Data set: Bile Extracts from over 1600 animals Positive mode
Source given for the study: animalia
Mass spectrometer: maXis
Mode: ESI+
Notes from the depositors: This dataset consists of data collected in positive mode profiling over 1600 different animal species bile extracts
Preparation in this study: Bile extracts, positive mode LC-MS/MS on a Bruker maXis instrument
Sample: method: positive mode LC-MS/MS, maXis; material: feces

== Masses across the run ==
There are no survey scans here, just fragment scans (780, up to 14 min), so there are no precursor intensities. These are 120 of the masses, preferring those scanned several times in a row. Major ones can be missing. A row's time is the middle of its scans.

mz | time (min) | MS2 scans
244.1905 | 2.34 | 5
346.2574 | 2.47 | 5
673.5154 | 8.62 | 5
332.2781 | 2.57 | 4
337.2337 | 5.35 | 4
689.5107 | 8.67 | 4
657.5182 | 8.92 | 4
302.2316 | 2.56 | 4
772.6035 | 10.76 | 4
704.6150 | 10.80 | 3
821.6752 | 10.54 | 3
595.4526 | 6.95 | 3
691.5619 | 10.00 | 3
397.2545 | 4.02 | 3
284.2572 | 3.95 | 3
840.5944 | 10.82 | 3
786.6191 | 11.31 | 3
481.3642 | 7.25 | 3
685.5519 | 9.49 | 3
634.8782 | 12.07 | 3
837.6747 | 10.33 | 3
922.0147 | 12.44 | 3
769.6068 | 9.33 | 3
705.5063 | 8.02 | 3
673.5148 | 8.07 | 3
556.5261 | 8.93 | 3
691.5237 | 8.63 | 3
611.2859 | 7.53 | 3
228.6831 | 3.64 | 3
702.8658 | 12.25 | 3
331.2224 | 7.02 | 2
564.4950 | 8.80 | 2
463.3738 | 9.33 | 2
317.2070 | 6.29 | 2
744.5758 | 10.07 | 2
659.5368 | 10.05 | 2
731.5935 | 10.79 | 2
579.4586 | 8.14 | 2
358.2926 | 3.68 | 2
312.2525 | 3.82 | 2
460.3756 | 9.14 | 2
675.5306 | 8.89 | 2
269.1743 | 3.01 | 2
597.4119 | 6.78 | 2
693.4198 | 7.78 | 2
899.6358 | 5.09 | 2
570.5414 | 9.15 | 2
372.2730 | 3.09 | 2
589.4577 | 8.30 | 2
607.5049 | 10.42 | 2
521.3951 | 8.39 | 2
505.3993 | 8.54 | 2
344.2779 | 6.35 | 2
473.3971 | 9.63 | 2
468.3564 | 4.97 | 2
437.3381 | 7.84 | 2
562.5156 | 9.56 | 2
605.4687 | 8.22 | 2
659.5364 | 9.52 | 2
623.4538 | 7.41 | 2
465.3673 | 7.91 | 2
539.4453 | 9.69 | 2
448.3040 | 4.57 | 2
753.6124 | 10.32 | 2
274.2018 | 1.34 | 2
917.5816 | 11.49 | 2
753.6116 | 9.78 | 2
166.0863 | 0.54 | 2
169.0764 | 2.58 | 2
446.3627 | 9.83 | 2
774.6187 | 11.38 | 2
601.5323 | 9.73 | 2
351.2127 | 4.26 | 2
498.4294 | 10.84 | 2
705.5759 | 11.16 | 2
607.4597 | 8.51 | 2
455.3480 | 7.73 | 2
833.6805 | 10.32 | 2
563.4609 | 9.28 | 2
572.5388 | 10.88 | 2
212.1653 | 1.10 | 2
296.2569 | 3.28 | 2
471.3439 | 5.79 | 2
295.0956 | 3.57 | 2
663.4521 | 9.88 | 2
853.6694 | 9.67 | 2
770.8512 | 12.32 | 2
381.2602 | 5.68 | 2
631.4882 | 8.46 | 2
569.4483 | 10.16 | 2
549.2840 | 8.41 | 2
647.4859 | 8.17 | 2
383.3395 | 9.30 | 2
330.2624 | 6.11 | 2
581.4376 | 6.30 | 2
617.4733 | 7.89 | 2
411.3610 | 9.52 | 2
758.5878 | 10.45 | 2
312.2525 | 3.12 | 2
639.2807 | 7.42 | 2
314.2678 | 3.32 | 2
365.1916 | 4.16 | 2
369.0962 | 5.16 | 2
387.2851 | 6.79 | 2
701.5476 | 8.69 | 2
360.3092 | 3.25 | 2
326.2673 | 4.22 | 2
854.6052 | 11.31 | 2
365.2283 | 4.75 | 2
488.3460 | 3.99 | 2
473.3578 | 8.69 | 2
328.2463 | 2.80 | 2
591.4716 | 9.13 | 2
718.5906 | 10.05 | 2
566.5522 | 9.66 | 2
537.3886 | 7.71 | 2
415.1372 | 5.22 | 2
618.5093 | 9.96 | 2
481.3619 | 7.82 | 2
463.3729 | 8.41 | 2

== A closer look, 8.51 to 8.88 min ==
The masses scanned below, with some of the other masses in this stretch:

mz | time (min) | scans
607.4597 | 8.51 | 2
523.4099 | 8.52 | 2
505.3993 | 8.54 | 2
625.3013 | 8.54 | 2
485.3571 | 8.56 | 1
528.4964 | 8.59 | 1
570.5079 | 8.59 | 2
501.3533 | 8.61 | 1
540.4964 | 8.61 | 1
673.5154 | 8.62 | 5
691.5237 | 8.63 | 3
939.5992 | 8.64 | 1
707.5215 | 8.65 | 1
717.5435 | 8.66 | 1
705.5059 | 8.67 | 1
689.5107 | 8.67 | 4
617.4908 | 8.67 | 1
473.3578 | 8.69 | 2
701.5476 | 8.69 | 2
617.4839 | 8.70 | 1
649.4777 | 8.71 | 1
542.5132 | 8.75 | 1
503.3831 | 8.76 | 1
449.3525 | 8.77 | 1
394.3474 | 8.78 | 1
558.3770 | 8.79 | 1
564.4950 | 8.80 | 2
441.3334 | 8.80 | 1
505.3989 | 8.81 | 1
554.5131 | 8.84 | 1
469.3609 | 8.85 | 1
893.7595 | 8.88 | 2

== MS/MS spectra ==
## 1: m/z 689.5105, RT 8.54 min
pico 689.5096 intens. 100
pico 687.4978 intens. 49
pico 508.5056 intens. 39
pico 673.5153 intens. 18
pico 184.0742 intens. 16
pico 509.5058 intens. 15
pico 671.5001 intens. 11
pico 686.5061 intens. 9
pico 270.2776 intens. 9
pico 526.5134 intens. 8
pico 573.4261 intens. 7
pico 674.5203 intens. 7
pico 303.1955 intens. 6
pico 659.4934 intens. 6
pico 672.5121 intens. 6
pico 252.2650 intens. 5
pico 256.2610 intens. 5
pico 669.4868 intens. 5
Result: Formula candidates: C40H69N2O7+ 0.12. Mass differences fit H2O to 671.5001.

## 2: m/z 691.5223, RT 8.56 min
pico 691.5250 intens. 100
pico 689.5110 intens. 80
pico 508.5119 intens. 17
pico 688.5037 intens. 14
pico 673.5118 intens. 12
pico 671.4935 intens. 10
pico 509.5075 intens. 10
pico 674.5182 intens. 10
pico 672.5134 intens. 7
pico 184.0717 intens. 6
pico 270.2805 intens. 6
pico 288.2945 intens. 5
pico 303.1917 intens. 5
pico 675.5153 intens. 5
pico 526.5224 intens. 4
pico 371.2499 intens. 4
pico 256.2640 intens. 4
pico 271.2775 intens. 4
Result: Formula candidates: C40H71N2O7+ 0.19. Mass differences fit H2O to 673.5118.

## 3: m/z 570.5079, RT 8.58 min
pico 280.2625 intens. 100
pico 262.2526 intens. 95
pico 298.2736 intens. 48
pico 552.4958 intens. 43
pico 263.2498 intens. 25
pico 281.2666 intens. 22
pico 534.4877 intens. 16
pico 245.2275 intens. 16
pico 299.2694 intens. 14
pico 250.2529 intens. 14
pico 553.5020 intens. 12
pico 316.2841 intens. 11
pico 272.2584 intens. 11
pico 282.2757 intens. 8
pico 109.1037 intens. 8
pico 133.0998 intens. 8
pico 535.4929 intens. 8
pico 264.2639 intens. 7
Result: Ion C34H68NO5+, likely [M+H]+ of C34H67NO5; structure open.
Peak assignments:
133.0998 C10H13+
245.2275 C18H29+
250.2529 C17H32N+
262.2526 C18H32N+
272.2584 C16H34NO2+
280.2625 C18H34NO+
298.2736 C18H36NO2+
316.2841 C18H38NO3+
534.4877 C34H64NO3+
552.4958 C34H66NO4+

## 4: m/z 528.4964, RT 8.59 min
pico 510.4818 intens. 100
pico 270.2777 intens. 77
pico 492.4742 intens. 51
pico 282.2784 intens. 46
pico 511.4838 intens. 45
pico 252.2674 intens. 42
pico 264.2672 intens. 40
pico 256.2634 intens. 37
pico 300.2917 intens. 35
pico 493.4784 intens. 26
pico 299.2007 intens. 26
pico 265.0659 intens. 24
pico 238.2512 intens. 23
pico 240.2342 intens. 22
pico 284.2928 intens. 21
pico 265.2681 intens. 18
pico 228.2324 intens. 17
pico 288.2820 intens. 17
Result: Ion formula probably C32H66NO4+.
Peak assignments:
228.2324 C14H30NO+
238.2512 C16H32N+
240.2342 C15H30NO+
252.2674 C17H34N+
256.2634 C16H34NO+
264.2672 C18H34N+
270.2777 C17H36NO+
282.2784 C18H36NO+
284.2928 C18H38NO+
300.2917 C18H38NO2+
492.4742 C32H62NO2+

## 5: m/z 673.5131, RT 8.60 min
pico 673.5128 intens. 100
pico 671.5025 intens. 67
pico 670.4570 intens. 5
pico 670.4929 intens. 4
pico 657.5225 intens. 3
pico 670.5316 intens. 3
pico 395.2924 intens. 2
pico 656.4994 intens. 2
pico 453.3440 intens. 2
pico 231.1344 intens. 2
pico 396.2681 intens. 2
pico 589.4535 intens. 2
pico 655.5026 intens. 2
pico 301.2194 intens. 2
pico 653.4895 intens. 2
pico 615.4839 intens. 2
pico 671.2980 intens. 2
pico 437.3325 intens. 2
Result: Formula candidates: C40H69N2O6+ 0.12.

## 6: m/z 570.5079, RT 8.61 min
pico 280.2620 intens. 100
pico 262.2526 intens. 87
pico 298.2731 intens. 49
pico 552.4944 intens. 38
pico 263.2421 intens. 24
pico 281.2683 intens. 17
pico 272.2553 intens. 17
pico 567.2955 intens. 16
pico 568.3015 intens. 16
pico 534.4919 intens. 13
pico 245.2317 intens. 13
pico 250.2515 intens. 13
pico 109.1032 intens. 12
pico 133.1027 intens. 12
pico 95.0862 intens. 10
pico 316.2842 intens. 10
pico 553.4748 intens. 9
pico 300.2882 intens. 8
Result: Ion C34H68NO5+, likely [M+H]+ of C34H67NO5; structure open.
Peak assignments:
95.0862 C7H11+
133.1027 C10H13+
250.2515 C17H32N+
262.2526 C18H32N+
272.2553 C16H34NO2+
280.2620 C18H34NO+
298.2731 C18H36NO2+
300.2882 C18H38NO2+
316.2842 C18H38NO3+
534.4919 C34H64NO3+
552.4944 C34H66NO4+

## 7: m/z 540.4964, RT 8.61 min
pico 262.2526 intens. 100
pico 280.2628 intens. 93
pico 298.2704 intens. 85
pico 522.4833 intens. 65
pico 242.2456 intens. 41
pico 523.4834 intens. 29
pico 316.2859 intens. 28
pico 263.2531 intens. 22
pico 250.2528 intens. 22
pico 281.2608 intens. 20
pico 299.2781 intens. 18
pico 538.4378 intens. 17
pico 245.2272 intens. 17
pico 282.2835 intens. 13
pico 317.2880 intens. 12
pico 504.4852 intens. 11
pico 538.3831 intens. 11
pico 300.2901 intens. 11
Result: Composition C33H66NO4+; not identified further.
Peak assignments:
242.2456 C15H32NO+
245.2272 C18H29+
250.2528 C17H32N+
262.2526 C18H32N+
280.2628 C18H34NO+
300.2901 C18H38NO2+
316.2859 C18H38NO3+
522.4833 C33H64NO3+

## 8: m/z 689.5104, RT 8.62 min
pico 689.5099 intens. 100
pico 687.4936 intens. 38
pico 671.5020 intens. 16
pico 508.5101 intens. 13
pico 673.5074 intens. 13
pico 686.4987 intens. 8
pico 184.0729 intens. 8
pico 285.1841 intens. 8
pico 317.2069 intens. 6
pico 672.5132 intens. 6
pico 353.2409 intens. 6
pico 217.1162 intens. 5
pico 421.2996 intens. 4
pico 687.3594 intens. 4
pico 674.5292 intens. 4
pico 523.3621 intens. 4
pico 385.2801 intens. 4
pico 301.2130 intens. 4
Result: Formula candidates: C37H73N2O7S+ 0.52; C40H69N2O7+ 0.13. Top candidate: [M+H]+ of C37H72N2O7S. Assuming C37H73N2O7S+: fragments: 671.5020 C37H71N2O6S+, 523.3621 C27H55O7S+, 508.5101 C33H66NO2+, 421.2996 C22H45O5S+, 385.2801 C22H41O3S+, 353.2409 C19H33N2O4+, 285.1841 C19H25O2+, 217.1162 C9H17N2O4+. Mass differences fit H2O to 671.5020.

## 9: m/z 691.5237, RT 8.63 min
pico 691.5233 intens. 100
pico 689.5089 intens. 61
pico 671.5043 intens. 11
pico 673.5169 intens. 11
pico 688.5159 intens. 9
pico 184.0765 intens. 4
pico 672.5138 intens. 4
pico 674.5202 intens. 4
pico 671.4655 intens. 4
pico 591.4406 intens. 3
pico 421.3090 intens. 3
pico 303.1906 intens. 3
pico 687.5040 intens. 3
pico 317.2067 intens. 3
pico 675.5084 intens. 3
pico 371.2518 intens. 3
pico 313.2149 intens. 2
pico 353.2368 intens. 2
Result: Formula candidates: C40H71N2O7+ 0.23. Mass differences fit H2O to 673.5169.

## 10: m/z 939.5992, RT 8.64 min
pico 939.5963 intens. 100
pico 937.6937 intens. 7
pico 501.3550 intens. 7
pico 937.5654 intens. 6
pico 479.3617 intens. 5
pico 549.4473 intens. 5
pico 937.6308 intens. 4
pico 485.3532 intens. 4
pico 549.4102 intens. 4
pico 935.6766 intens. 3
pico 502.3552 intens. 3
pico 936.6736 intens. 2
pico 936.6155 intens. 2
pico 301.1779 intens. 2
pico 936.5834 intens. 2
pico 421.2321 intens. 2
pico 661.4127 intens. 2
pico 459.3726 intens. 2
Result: Ion formula probably C51H88O13P+. This scan alone may not settle the call.

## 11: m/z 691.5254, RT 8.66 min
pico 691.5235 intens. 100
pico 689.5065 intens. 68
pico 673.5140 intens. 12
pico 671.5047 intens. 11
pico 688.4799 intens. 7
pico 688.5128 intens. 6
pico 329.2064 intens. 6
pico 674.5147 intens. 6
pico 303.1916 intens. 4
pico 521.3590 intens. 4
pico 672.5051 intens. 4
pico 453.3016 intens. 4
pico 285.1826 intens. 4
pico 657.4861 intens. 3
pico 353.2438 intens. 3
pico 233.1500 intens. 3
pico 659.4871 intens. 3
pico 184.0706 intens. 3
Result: Formula candidates: C43H72NaO5+ 0.15. Mass differences fit H2O to 673.5140.

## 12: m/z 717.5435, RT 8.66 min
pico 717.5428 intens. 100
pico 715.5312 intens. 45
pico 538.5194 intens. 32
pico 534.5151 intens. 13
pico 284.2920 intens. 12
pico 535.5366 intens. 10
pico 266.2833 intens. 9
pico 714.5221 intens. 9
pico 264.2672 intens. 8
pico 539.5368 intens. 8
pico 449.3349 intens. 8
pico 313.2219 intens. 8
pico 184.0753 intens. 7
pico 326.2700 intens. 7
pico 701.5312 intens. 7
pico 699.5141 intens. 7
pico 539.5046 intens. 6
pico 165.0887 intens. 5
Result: Ion formula probably C45H74NaO5+. This scan alone may not settle the call.

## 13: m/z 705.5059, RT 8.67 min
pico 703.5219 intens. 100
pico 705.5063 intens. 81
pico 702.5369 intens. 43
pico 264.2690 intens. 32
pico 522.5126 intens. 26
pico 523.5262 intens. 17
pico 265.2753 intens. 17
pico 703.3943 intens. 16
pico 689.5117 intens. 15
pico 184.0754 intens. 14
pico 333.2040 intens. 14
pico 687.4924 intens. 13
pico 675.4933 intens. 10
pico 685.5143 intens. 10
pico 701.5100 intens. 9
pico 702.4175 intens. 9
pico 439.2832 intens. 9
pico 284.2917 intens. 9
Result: Mass differences fit H2O to 687.4924, CH2O to 675.4933.

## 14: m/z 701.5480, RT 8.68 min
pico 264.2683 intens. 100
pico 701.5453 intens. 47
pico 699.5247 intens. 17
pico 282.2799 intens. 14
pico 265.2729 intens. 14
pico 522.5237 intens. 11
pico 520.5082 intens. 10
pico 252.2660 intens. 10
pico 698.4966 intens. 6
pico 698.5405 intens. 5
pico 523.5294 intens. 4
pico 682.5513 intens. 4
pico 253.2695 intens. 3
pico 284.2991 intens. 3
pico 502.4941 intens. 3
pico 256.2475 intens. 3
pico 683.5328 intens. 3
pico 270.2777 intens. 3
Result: Probably SM 34:2;O2, C39H77N2O6P, as [M+H]+. This scan alone may not settle the call.
Peak assignments:
252.2660 C17H34N+
264.2683 C18H34N+
282.2799 C18H36NO+
520.5082 C34H66NO2+
522.5237 C34H68NO2+

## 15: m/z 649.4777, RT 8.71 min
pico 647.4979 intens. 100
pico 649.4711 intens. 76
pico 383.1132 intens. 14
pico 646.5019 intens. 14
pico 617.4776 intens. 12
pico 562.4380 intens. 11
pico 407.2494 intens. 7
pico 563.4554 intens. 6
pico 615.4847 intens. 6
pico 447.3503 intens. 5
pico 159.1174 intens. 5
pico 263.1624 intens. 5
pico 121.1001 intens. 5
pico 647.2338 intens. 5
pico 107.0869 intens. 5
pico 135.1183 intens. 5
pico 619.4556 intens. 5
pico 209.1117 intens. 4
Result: Ion formula probably C35H66N2NaO7+. The call may need more than this one scan.

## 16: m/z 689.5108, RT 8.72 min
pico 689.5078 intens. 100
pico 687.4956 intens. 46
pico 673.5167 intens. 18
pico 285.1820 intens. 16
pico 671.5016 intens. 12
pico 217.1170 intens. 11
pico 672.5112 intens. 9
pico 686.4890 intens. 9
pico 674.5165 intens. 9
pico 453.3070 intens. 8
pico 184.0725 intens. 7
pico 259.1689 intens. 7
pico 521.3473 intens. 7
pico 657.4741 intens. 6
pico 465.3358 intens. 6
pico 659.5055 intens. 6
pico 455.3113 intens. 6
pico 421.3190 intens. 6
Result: Formula candidates: C40H69N2O7+ 0.13; C37H73N2O7S+ 0.09. Mass differences fit H2O to 671.5016, CH2O to 659.5055.

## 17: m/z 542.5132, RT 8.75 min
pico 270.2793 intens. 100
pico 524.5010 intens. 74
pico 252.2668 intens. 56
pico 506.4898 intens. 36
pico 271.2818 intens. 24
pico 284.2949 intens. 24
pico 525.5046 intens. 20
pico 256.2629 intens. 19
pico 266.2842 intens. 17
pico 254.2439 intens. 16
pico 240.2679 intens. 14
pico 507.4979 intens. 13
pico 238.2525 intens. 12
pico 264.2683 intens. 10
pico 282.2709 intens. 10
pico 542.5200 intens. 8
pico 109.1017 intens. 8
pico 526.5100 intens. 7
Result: Ion C33H68NO4+, likely [M+H]+ of C33H67NO4; structure open. Class: Sphingolipids.
Peak assignments:
109.1017 C8H13+
238.2525 C16H32N+
240.2679 C16H34N+
252.2668 C17H34N+
256.2629 C16H34NO+
264.2683 C18H34N+
266.2842 C18H36N+
270.2793 C17H36NO+
284.2949 C18H38NO+
506.4898 C33H64NO2+
524.5010 C33H66NO3+
542.5200 C33H68NO4+ precursor

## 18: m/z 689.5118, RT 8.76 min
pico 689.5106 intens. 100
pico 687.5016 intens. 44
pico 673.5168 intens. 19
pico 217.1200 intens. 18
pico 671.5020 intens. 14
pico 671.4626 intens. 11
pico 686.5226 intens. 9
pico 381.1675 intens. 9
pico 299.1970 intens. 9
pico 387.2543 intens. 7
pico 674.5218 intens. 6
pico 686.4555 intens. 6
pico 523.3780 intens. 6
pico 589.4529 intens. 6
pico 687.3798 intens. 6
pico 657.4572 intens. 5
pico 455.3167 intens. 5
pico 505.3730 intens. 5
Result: Formula candidates: C37H73N2O7S+ 0.17. Mass differences fit H2O to 671.5020.

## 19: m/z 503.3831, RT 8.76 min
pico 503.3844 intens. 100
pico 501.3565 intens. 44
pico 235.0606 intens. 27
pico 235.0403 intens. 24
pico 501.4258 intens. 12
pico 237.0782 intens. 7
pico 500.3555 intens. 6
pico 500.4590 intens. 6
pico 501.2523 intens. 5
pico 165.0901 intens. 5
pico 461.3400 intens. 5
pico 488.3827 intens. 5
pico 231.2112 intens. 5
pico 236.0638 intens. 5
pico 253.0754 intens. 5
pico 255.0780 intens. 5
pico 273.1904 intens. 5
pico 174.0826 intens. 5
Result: Mass differences fit C3H6 to 461.3400.

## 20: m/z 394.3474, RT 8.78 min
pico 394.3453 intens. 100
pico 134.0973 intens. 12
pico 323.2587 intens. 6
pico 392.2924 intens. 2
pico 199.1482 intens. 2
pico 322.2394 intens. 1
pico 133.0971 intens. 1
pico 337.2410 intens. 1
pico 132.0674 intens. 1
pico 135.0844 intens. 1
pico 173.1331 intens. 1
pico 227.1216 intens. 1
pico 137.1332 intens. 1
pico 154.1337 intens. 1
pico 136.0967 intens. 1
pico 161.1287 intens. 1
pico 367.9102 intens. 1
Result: Likely DODPA, CC(C)(C)CC(C)(C)c1ccc(Nc2ccc(C(C)(C)CC(C)(C)C)cc2)cc1 (C28H43N, [M+H]+).
Ranked candidates for C28H43N [M+H]+:
0.72 DODPA, CC(C)(C)CC(C)(C)c1ccc(Nc2ccc(C(C)(C)CC(C)(C)C)cc2)cc1
0.28 none of these
Peak assignments:
134.0973 C9H12N+
137.1332 C10H17+
173.1331 C13H17+
199.1482 C15H19+
394.3453 C28H44N+ precursor

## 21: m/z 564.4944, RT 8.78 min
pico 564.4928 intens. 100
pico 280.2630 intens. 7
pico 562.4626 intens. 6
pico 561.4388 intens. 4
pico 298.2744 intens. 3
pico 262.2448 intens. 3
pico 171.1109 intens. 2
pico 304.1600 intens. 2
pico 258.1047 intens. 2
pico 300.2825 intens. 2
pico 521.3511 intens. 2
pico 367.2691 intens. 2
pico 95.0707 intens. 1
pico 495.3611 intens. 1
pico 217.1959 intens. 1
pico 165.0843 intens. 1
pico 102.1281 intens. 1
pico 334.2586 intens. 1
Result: Appears at about the same time as scan 17, and together they fit one molecule, C33H67NO4, as [M+H]+ there and [M+Na]+ here. That would make the ion C33H67NNaO4+.

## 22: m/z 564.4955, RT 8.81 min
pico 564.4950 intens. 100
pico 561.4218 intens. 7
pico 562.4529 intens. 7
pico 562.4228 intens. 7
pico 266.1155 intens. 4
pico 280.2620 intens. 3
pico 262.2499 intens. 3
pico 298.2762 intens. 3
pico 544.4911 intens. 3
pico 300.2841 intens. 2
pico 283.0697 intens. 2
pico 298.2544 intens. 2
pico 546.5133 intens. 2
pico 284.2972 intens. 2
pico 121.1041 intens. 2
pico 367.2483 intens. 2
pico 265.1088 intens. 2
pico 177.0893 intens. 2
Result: Comes out with scan 17, and the two masses fit one molecule, C33H67NO4, as [M+H]+ there and [M+Na]+ here. The ion is then C33H67NNaO4+.

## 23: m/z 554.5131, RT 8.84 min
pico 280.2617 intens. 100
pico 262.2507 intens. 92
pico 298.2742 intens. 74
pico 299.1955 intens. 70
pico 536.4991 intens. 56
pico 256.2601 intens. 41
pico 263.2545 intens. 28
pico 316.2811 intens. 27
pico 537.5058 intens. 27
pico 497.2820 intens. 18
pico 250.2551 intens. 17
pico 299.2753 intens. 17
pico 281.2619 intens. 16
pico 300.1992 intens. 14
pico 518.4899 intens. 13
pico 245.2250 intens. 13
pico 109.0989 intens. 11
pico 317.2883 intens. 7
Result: A weak lead: Cer 34:1;O3, C34H67NO4, [M+H]+.
Peak assignments:
245.2250 C18H29+
250.2551 C17H32N+
262.2507 C18H32N+
280.2617 C18H34NO+
298.2742 C18H36NO2+
316.2811 C18H38NO3+
518.4899 C34H64NO2+
536.4991 C34H66NO3+

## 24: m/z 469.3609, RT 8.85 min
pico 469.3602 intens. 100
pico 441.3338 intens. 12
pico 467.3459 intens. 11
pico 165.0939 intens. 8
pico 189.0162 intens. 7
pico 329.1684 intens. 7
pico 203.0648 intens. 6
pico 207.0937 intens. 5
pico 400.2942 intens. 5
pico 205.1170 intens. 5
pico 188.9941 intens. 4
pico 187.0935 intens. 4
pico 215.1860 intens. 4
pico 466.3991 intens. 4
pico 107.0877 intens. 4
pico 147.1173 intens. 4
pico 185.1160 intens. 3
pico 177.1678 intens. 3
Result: Mass differences fit C2H4 to 441.3338. Low-mass fragments fit 147.1173 C11H15+.

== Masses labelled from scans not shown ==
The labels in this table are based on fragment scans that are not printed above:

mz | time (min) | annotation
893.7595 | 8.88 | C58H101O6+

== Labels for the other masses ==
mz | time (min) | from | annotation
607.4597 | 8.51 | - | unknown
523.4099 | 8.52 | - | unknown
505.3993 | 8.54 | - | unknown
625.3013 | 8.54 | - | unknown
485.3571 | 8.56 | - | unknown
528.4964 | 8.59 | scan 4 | tentatively C32H66NO4+
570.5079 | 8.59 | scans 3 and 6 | probably C34H67NO5 [M+H]+
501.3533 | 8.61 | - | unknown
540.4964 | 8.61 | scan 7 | C33H66NO4+
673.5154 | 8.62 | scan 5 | unknown
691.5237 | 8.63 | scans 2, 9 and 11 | unknown
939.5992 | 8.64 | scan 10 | tentatively C51H88O13P+
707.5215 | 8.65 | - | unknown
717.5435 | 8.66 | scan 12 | tentatively C45H74NaO5+
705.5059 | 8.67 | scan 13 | unknown
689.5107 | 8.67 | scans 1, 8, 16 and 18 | unknown
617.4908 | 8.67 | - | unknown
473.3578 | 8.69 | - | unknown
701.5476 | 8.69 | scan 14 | likely SM 34:2;O2, C39H77N2O6P [M+H]+
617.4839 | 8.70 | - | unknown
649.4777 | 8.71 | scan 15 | tentatively C35H66N2NaO7+
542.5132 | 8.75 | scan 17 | probably C33H67NO4 [M+H]+
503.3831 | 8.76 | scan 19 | unknown
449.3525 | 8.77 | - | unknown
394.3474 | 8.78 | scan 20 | likely DODPA, C28H43N [M+H]+, usually a lab contaminant
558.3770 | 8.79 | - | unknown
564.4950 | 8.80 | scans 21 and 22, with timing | probably [M+Na]+ of the molecule that gives 542.5132 (C33H67NO4)
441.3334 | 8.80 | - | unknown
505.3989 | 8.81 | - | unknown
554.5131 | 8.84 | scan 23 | tentatively Cer 34:1;O3, C34H67NO4 [M+H]+
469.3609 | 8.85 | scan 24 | unknown

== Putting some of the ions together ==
- At 8.75 min, 2 masses probably come from one molecule, C33H67NO4: 542.5132 [M+H]+ and 564.4950 [M+Na]+.